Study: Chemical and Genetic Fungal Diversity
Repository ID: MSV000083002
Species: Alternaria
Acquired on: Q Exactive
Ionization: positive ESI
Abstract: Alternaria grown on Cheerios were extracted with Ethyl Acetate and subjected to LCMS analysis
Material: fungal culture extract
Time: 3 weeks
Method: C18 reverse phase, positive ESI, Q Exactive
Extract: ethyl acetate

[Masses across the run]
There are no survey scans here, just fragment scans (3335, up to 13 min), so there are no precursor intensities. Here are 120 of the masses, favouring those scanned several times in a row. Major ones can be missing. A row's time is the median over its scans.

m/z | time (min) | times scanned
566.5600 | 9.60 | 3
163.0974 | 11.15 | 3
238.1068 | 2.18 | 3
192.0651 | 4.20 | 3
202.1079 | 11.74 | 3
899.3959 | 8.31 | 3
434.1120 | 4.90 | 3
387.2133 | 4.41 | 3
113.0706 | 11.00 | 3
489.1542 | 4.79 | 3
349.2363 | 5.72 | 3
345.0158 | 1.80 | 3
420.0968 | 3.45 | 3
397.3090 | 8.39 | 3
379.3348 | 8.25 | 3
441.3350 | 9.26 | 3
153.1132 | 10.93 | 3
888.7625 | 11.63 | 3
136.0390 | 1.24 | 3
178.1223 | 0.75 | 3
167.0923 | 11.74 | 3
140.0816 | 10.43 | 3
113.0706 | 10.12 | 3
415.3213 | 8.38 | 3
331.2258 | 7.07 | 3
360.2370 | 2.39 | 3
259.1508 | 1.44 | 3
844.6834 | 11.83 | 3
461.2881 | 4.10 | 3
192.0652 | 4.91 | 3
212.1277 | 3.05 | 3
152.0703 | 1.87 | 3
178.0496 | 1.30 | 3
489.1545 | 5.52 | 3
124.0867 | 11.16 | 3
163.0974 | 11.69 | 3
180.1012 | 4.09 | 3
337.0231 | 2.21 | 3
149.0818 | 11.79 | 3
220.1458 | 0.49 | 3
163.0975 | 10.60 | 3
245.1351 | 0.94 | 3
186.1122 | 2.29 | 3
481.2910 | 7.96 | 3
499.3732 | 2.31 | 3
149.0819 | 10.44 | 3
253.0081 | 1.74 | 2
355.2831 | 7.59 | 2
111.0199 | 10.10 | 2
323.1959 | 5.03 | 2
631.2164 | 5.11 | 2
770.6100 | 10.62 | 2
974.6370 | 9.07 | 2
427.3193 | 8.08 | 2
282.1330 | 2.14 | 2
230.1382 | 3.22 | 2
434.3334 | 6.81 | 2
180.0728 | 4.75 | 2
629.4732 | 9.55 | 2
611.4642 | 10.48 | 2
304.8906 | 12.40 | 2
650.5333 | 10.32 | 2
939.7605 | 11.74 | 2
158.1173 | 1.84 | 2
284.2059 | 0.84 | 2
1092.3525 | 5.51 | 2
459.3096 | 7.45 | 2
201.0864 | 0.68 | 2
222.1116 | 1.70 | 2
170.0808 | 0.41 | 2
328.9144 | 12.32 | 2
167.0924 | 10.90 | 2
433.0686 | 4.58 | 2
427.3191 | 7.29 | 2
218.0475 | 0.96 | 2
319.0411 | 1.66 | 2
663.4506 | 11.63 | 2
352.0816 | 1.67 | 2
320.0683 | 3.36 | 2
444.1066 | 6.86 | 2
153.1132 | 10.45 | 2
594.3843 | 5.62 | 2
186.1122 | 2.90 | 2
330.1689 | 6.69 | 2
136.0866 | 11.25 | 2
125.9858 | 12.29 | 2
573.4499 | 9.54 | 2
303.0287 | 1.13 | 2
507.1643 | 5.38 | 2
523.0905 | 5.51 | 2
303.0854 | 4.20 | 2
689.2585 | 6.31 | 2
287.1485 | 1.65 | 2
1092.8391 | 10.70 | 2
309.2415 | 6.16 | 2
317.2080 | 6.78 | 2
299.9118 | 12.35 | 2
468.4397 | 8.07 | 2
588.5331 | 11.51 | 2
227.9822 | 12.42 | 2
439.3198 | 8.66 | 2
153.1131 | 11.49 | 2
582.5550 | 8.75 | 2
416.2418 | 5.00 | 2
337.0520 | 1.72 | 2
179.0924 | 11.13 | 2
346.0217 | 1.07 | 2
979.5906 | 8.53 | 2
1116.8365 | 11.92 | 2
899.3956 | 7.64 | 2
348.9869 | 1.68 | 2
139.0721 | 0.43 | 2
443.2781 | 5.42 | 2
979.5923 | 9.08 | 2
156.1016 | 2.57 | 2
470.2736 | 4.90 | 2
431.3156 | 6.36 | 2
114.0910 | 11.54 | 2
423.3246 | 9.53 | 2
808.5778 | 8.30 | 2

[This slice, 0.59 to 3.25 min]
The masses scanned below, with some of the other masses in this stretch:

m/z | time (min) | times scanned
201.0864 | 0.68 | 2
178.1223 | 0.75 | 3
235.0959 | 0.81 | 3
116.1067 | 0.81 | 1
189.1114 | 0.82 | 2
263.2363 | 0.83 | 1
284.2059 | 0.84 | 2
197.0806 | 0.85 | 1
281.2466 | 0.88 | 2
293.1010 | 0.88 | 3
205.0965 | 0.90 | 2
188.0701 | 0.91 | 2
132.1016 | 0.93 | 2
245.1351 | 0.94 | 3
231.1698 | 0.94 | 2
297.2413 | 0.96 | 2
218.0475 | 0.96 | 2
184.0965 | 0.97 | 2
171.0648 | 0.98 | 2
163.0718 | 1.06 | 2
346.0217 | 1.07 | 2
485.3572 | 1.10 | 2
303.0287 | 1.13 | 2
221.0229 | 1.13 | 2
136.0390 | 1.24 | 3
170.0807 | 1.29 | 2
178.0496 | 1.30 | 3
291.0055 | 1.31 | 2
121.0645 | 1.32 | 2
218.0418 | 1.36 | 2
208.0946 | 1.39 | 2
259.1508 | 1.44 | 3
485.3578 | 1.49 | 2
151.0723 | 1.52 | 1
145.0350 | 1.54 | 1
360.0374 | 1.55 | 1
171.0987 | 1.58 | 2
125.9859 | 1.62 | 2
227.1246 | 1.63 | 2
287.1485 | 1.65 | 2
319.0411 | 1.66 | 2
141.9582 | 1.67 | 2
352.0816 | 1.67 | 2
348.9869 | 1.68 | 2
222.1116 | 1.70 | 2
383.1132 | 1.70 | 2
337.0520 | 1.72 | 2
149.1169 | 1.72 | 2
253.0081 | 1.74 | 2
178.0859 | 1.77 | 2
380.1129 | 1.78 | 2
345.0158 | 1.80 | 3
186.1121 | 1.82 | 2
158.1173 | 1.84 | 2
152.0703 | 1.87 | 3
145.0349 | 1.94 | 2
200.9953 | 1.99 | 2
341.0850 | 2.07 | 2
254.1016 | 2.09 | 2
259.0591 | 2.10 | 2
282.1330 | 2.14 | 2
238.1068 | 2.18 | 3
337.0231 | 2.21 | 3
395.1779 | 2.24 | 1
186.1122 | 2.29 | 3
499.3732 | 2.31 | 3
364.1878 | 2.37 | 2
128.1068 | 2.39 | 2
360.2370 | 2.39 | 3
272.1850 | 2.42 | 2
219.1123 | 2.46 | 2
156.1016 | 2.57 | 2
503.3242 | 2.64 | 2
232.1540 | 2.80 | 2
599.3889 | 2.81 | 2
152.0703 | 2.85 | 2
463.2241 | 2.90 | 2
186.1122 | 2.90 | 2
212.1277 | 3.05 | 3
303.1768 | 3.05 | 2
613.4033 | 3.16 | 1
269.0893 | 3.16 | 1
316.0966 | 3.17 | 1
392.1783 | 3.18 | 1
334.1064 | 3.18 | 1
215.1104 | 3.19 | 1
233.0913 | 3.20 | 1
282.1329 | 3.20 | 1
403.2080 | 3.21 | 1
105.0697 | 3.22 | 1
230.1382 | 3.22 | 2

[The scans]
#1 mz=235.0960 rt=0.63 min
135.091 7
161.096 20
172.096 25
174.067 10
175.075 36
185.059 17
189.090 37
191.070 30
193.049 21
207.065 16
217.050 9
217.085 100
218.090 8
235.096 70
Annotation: Assigned product ions: 217.085 C13H13O3+, 193.049 C10H9O4+, 191.070 C11H11O3+, 189.090 C12H13O2+, 175.075 C11H11O2+, 161.096 C11H13O+. Likely formula C13H14O4 ([M+H]+, ion C13H15O4+). (p = 0.96)

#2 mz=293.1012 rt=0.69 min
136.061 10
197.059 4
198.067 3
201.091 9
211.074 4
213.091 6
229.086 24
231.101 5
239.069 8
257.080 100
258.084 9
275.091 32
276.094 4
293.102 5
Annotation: Peaks explained: 275.091 C15H15O5+, 257.080 C15H13O4+, 229.086 C14H13O3+. [M+H]+, C15H16O6, COc1cc(O)c2c(c1)C1=CC(O)C(O)CC1(C)OC2=O, Altenuene [level 2]. Belongs to Organoheterocyclic compounds > Benzopyrans.

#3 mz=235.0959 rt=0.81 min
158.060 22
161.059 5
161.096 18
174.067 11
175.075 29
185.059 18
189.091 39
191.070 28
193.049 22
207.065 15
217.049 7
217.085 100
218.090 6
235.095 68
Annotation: Assigned ions: 217.085 C13H13O3+, 193.049 C10H9O4+, 191.070 C11H11O3+, 189.091 C12H13O2+, 175.075 C11H11O2+, 161.096 C11H13O+. Likely formula C13H14O4 ([M+H]+, ion C13H15O4+). (p = 0.82)

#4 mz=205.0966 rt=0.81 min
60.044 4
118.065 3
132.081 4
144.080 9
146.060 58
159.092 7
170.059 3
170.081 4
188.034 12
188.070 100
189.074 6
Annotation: Peaks explained: 188.070 C11H10NO2+, 146.060 C9H8NO+. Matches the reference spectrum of Tryptophan. Formula C11H12N2O2, ion [M+H]+, structure NC(Cc1c[nH]c2ccccc12)C(=O)O. Ambiguous: O=C(O)CNCc1c[nH]c2ccccc12 fits too.

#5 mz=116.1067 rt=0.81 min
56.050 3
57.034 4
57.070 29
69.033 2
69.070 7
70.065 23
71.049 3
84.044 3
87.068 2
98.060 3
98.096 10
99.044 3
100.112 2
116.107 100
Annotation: Peaks explained: 98.096 C6H12N+, 70.065 C4H8N+, 69.070 C5H9+, 57.070 C4H9+, 57.034 C3H5O+, 56.050 C3H6N+. Composition C6H14NO+; not identified further. (p = 1.00)

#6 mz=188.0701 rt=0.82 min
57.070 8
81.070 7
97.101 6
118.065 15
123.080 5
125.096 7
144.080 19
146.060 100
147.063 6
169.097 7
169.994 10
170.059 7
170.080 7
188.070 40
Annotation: Appears at about the same time as scan 4, and the two masses fit one molecule, C11H12N2O2, as [M+H]+ there and [M+H-NH3]+ here. That would make the ion C11H10NO2+.

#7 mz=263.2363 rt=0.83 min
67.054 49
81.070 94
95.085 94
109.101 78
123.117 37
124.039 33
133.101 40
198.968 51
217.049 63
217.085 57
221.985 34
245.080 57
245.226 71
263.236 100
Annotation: Peaks explained: 245.226 C18H29+, 133.101 C10H13+, 109.101 C8H13+, 95.085 C7H11+, 81.070 C6H9+, 67.054 C5H7+. Composition C18H31O+; not identified further. (p = 1.00)

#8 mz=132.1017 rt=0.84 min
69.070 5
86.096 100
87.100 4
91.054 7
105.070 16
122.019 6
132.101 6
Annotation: Fragments: 86.096 C5H12N+, 69.070 C5H9+. Likely formula C6H13NO2 ([M+H]+, ion C6H14NO2+). (p = 0.99). Class: Carboxylic acids and derivatives.
Candidates for C6H13NO2 [M+H]+, with the chance of each:
  Leucine, CC(C)CC(N)C(=O)O 0.15
  Isoleucine, CCC(C)C(N)C(=O)O 0.04
  Norleucine, CCCCC(N)C(=O)O 0.04
  not listed 0.77

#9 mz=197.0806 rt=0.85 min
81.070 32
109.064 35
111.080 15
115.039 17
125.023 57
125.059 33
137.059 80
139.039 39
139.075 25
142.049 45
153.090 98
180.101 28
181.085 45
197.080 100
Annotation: Assigned product ions: 153.090 C9H13O2+, 139.039 C7H7O3+, 137.059 C8H9O2+, 125.059 C7H9O2+, 125.023 C6H5O3+, 109.064 C7H9O+. Composition C10H13O4+; not identified further. (p = 0.99)

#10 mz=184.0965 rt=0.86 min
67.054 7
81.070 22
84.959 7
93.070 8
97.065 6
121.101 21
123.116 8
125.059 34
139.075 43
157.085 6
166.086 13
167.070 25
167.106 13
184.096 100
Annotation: Fragment formulas: 167.070 C9H11O3+, 166.086 C9H12NO2+, 139.075 C8H11O2+, 125.059 C7H9O2+, 93.070 C7H9+, 81.070 C6H9+. Likely formula C9H13NO3 ([M+H]+, ion C9H14NO3+). (p = 0.92).
Candidates for C9H13NO3 [M+H]+, with the chance of each:
  3-Aipta, CC(=O)C1=C(O)C(C(C)C)NC1=O 0.20
  not listed 0.80

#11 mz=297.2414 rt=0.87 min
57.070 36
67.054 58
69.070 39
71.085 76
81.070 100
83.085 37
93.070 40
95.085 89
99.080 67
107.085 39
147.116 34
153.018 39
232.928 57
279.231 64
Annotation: Assigned product ions: 95.085 C7H11+, 81.070 C6H9+. Composition C18H33O3+; not identified further. (p = 1.00)

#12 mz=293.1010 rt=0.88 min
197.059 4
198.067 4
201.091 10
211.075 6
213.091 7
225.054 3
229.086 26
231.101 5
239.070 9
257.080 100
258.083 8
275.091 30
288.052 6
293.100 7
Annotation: Losses: H2O (water) to 275.091, H4O2 (two waters) to 257.080. Neutral formula C15H16O6 ([M+H]+); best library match Altenuene, SMILES C1(O)CC2(C)OC(=O)c3c(O)cc(OC)cc3C2=CC1O. Belongs to Organoheterocyclic compounds / Benzopyrans.

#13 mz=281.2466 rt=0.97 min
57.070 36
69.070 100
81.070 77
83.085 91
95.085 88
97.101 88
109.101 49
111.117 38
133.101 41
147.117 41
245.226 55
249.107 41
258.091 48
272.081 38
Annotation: Fragment formulas: 245.226 C18H29+, 97.101 C7H13+, 95.085 C7H11+, 83.085 C6H11+, 81.070 C6H9+, 69.070 C5H9+. Composition C18H33O2+; not identified further. (p = 1.00) Class: Fatty Acyls.

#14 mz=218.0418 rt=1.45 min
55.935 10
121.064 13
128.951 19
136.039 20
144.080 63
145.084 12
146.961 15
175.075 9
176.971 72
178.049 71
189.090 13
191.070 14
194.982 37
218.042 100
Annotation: Tentative composition C9H9NNaO4+. This scan alone may not settle the call.

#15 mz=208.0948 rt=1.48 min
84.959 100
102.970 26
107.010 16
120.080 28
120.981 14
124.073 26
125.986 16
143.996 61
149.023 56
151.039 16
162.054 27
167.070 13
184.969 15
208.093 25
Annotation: Losses from the precursor: C2H6O to 162.054. Tentative composition C9H15NNaO3+. The call may need more than this one scan. Some main peaks are unassigned, so the spectrum may be mixed.

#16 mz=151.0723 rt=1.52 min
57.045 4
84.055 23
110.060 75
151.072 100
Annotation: Low-mass fragments fit 110.060 C6H8NO+, 84.055 C3H6N3+, 57.045 C2H5N2+.

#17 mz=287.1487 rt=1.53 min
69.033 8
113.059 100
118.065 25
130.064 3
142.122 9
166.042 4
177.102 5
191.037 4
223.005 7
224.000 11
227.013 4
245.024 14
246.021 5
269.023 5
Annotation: Assigned product ions: 113.059 C6H9O2+, 69.033 C4H5O+. Tentatively C=C(C)C(=O)OCCOCCOCCOC(=O)C(=C)C (C14H22O6, [M+H]+). (p = 0.61).
Candidates for C14H22O6 [M+H]+, with the chance of each:
  C=C(C)C(=O)OCCOCCOCCOC(=O)C(=C)C 0.61
  not listed 0.39

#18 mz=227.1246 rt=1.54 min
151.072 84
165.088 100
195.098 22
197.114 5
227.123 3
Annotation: Losses from the precursor: CH4O to 195.098. Ranked ion formulas (unconfirmed): C10H20NaO4+ 0.09.

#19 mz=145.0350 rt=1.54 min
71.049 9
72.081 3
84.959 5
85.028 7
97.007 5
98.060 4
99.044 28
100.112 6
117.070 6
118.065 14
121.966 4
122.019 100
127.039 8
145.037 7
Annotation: Low-mass fragments fit 99.044 C5H7O2+, 85.028 C4H5O2+, 71.049 C4H7O+.

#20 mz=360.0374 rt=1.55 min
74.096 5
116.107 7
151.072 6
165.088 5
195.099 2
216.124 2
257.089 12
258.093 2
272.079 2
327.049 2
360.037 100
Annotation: Low-mass fragments fit 116.107 C6H14NO+, 74.096 C4H12N+.

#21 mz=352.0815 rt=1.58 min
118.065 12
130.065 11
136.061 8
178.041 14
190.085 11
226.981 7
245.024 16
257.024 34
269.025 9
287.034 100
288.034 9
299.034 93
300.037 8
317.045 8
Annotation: Fragment formulas: 299.034 C13H13Cl2N2O2+, 287.034 C12H13Cl2N2O2+, 257.024 C11H11Cl2N2O+, 245.024 C10H11Cl2N2O+. Tentatively CC(=O)Nc1ccc(C(O)C(CO)NC(=O)C(Cl)Cl)cc1 (C13H16Cl2N2O4, [M+NH4]+). (p = 0.66). Class: Benzene and substituted derivatives.
Candidates for C13H16Cl2N2O4 [M+NH4]+, with the chance of each:
  CC(=O)Nc1ccc(C(O)C(CO)NC(=O)C(Cl)Cl)cc1 0.66
  CC(=O)Nc1cccc(C(O)C(CO)NC(=O)C(Cl)Cl)c1 (in silico) 0.03
  not listed 0.31

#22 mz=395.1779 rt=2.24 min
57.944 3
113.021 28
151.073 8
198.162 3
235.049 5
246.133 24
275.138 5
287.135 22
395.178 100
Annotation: Composition C17H28N2NaO7+; not identified further. This ion alone may not settle the call. (p = 0.95)

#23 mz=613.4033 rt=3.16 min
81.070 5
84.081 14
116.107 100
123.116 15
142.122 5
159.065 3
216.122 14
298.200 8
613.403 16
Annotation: Fragments: 123.116 C9H15+, 116.107 C6H14NO+. Tentative composition C32H57N2O9+. (p = 0.78)

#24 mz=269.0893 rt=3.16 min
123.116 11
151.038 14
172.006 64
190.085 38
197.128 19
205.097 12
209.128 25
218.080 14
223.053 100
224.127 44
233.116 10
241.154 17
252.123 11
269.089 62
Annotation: Unknown.

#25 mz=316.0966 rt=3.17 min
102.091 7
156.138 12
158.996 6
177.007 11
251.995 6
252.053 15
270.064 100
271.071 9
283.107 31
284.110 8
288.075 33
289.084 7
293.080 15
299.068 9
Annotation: Low-mass fragments fit 102.091 C5H12NO+.

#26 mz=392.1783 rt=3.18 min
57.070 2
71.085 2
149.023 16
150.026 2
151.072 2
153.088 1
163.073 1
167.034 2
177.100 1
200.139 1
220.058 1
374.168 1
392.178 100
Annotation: Likely formula C17H27N3O6 ([M+Na]+, ion C17H27N3NaO6+). This ion alone may not settle the call. (p = 0.78)

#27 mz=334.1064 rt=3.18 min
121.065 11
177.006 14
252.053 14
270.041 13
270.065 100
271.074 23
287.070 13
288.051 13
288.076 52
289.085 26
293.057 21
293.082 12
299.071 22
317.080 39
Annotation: Losses from the precursor: NH3 to 317.080, CH3NO to 289.085. Low-mass fragments fit 121.065 C8H9O+.

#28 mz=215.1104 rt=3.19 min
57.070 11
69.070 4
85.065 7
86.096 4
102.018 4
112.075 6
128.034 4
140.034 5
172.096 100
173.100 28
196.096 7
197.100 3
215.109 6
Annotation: Composition C10H16NO4+; not identified further. The selected precursor is its M+1 isotope peak. (p = 0.98)

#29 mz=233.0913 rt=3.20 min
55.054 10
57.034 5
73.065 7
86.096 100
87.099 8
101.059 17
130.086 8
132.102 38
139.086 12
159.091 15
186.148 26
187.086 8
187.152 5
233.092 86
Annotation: Losses from the precursor: C2H2O3 to 159.091. Assigned ions: 187.086 C11H11N2O+, 159.091 C10H11N2+, 101.059 C5H9O2+, 73.065 C4H9O+, 57.034 C3H5O+, 55.054 C4H7+. Likely formula C12H12N2O3 ([M+H]+, ion C12H13N2O3+).

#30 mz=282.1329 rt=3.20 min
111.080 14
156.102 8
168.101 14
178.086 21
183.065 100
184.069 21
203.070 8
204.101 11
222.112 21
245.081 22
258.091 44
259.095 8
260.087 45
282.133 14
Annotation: Losses from the precursor: C2H4O2 to 222.112. Assigned ions: 222.112 C12H16NO3+, 183.065 C9H11O4+, 178.086 C10H12NO2+, 168.101 C9H14NO2+. Likely formula C14H19NO5 ([M+H]+, ion C14H20NO5+). (p = 0.89)

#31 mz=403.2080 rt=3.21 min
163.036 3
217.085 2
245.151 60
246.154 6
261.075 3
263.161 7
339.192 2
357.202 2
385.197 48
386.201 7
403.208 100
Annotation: Losses from the precursor: H2O to 385.197. Fragments: 385.197 C21H30NaO5+, 263.161 C14H24NaO3+, 245.151 C14H22NaO2+. Likely formula C21H32O6 ([M+Na]+, ion C21H32NaO6+). (p = 0.74)

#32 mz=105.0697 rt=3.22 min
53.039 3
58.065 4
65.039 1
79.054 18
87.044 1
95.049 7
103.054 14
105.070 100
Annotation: Fragments: 79.054 C6H7+, 65.039 C5H5+, 53.039 C4H5+. Composition C8H9+; not identified further.

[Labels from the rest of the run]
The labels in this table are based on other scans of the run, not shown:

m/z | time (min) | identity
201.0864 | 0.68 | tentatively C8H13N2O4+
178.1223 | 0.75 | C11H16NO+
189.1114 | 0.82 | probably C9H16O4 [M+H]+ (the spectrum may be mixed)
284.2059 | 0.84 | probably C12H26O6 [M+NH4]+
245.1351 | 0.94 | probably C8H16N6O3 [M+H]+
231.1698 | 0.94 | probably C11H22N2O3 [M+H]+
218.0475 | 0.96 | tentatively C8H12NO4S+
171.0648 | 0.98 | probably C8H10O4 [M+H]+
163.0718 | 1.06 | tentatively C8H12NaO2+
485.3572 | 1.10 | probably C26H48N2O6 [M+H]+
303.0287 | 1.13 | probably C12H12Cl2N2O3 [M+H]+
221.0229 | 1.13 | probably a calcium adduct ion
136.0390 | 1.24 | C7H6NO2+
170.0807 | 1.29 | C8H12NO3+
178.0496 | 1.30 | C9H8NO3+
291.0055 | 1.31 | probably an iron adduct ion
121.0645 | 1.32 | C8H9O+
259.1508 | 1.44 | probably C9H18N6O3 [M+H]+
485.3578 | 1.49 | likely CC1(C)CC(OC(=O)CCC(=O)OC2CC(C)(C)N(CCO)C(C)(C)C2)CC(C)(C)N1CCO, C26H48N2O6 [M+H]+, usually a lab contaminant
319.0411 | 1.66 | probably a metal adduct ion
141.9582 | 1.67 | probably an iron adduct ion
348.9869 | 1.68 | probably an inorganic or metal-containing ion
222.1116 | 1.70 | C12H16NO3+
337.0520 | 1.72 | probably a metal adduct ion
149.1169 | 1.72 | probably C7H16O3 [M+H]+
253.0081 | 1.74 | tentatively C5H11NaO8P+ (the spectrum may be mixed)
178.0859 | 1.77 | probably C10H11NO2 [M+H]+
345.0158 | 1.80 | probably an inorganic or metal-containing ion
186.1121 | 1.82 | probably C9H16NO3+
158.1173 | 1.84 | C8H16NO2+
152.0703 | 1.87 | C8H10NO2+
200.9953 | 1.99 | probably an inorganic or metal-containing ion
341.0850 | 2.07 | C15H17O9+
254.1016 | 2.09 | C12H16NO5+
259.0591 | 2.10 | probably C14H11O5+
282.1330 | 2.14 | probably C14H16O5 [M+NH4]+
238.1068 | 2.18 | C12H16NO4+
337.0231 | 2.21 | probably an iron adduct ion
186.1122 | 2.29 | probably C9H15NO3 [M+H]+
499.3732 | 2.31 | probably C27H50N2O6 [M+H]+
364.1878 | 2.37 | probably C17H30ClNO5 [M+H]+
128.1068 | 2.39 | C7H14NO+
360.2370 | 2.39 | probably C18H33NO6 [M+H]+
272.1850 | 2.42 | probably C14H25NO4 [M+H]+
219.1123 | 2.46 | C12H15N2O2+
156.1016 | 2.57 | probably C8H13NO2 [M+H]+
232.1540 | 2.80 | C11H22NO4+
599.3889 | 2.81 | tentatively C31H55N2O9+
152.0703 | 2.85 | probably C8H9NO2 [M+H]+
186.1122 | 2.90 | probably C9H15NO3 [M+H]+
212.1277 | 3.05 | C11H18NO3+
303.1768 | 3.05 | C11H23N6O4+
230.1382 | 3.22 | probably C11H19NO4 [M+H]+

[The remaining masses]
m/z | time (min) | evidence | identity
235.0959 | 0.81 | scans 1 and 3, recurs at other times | probably C13H14O4 [M+H]+ (perhaps background, or a peak's tail)
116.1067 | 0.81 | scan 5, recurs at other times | C6H14NO+ (perhaps background, or a peak's tail)
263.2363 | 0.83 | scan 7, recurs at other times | C18H31O+ (perhaps background, or a peak's tail)
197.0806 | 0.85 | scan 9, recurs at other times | C10H13O4+ (perhaps background, or a peak's tail)
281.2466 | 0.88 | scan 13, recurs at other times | C18H33O2+ (perhaps background, or a peak's tail)
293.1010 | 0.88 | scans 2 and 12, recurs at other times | putatively Altenuene, C15H16O6 [M+H]+ (perhaps background, or a peak's tail)
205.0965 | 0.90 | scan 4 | putatively Tryptophan or an isomer, C11H12N2O2 [M+H]+
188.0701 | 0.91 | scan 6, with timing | probably [M+H-NH3]+ of the molecule that gives 205.0965 (putatively Tryptophan or an isomer)
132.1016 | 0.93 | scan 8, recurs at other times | probably C6H13NO2 [M+H]+ (perhaps background, or a peak's tail)
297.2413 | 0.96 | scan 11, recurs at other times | C18H33O3+ (perhaps background, or a peak's tail)
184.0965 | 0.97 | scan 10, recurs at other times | probably C9H13NO3 [M+H]+ (perhaps background, or a peak's tail)
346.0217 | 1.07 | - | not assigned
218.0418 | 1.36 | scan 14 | tentatively C9H9NNaO4+
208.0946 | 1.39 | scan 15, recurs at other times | tentatively C9H15NNaO3+ (the spectrum may be mixed) (perhaps background, or a peak's tail)
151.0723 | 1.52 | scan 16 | not assigned
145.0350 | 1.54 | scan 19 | not assigned
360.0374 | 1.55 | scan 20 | not assigned
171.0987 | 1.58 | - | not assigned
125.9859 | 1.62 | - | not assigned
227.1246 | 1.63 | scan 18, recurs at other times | not assigned (perhaps background, or a peak's tail)
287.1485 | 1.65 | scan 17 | tentatively C=C(C)C(=O)OCCOCCOCCOC(=O)C(=C)C, C14H22O6 [M+H]+, usually a lab contaminant
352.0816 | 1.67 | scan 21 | tentatively CC(=O)Nc1ccc(C(O)C(CO)NC(=O)C(Cl)Cl)cc1, C13H16Cl2N2O4 [M+NH4]+
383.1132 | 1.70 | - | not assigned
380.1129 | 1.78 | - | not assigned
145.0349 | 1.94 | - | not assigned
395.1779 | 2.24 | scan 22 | probably C17H28N2NaO7+
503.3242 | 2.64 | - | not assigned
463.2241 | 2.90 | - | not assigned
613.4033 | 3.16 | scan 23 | tentatively C32H57N2O9+
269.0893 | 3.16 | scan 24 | not assigned
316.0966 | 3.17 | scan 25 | not assigned
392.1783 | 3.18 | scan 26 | probably C17H27N3O6 [M+Na]+
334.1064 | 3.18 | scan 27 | not assigned
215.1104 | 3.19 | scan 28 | perhaps an isotope peak of C10H16NO4+
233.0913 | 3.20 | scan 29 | probably C12H12N2O3 [M+H]+
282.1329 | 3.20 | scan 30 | probably C14H19NO5 [M+H]+
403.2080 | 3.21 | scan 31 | probably C21H32O6 [M+Na]+
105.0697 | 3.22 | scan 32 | probably C8H9+

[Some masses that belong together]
- At 0.90 min, 2 masses probably come from one molecule, putatively Tryptophan or an isomer (C11H12N2O2): 205.0965 [M+H]+ and 188.0701 [M+H-NH3]+.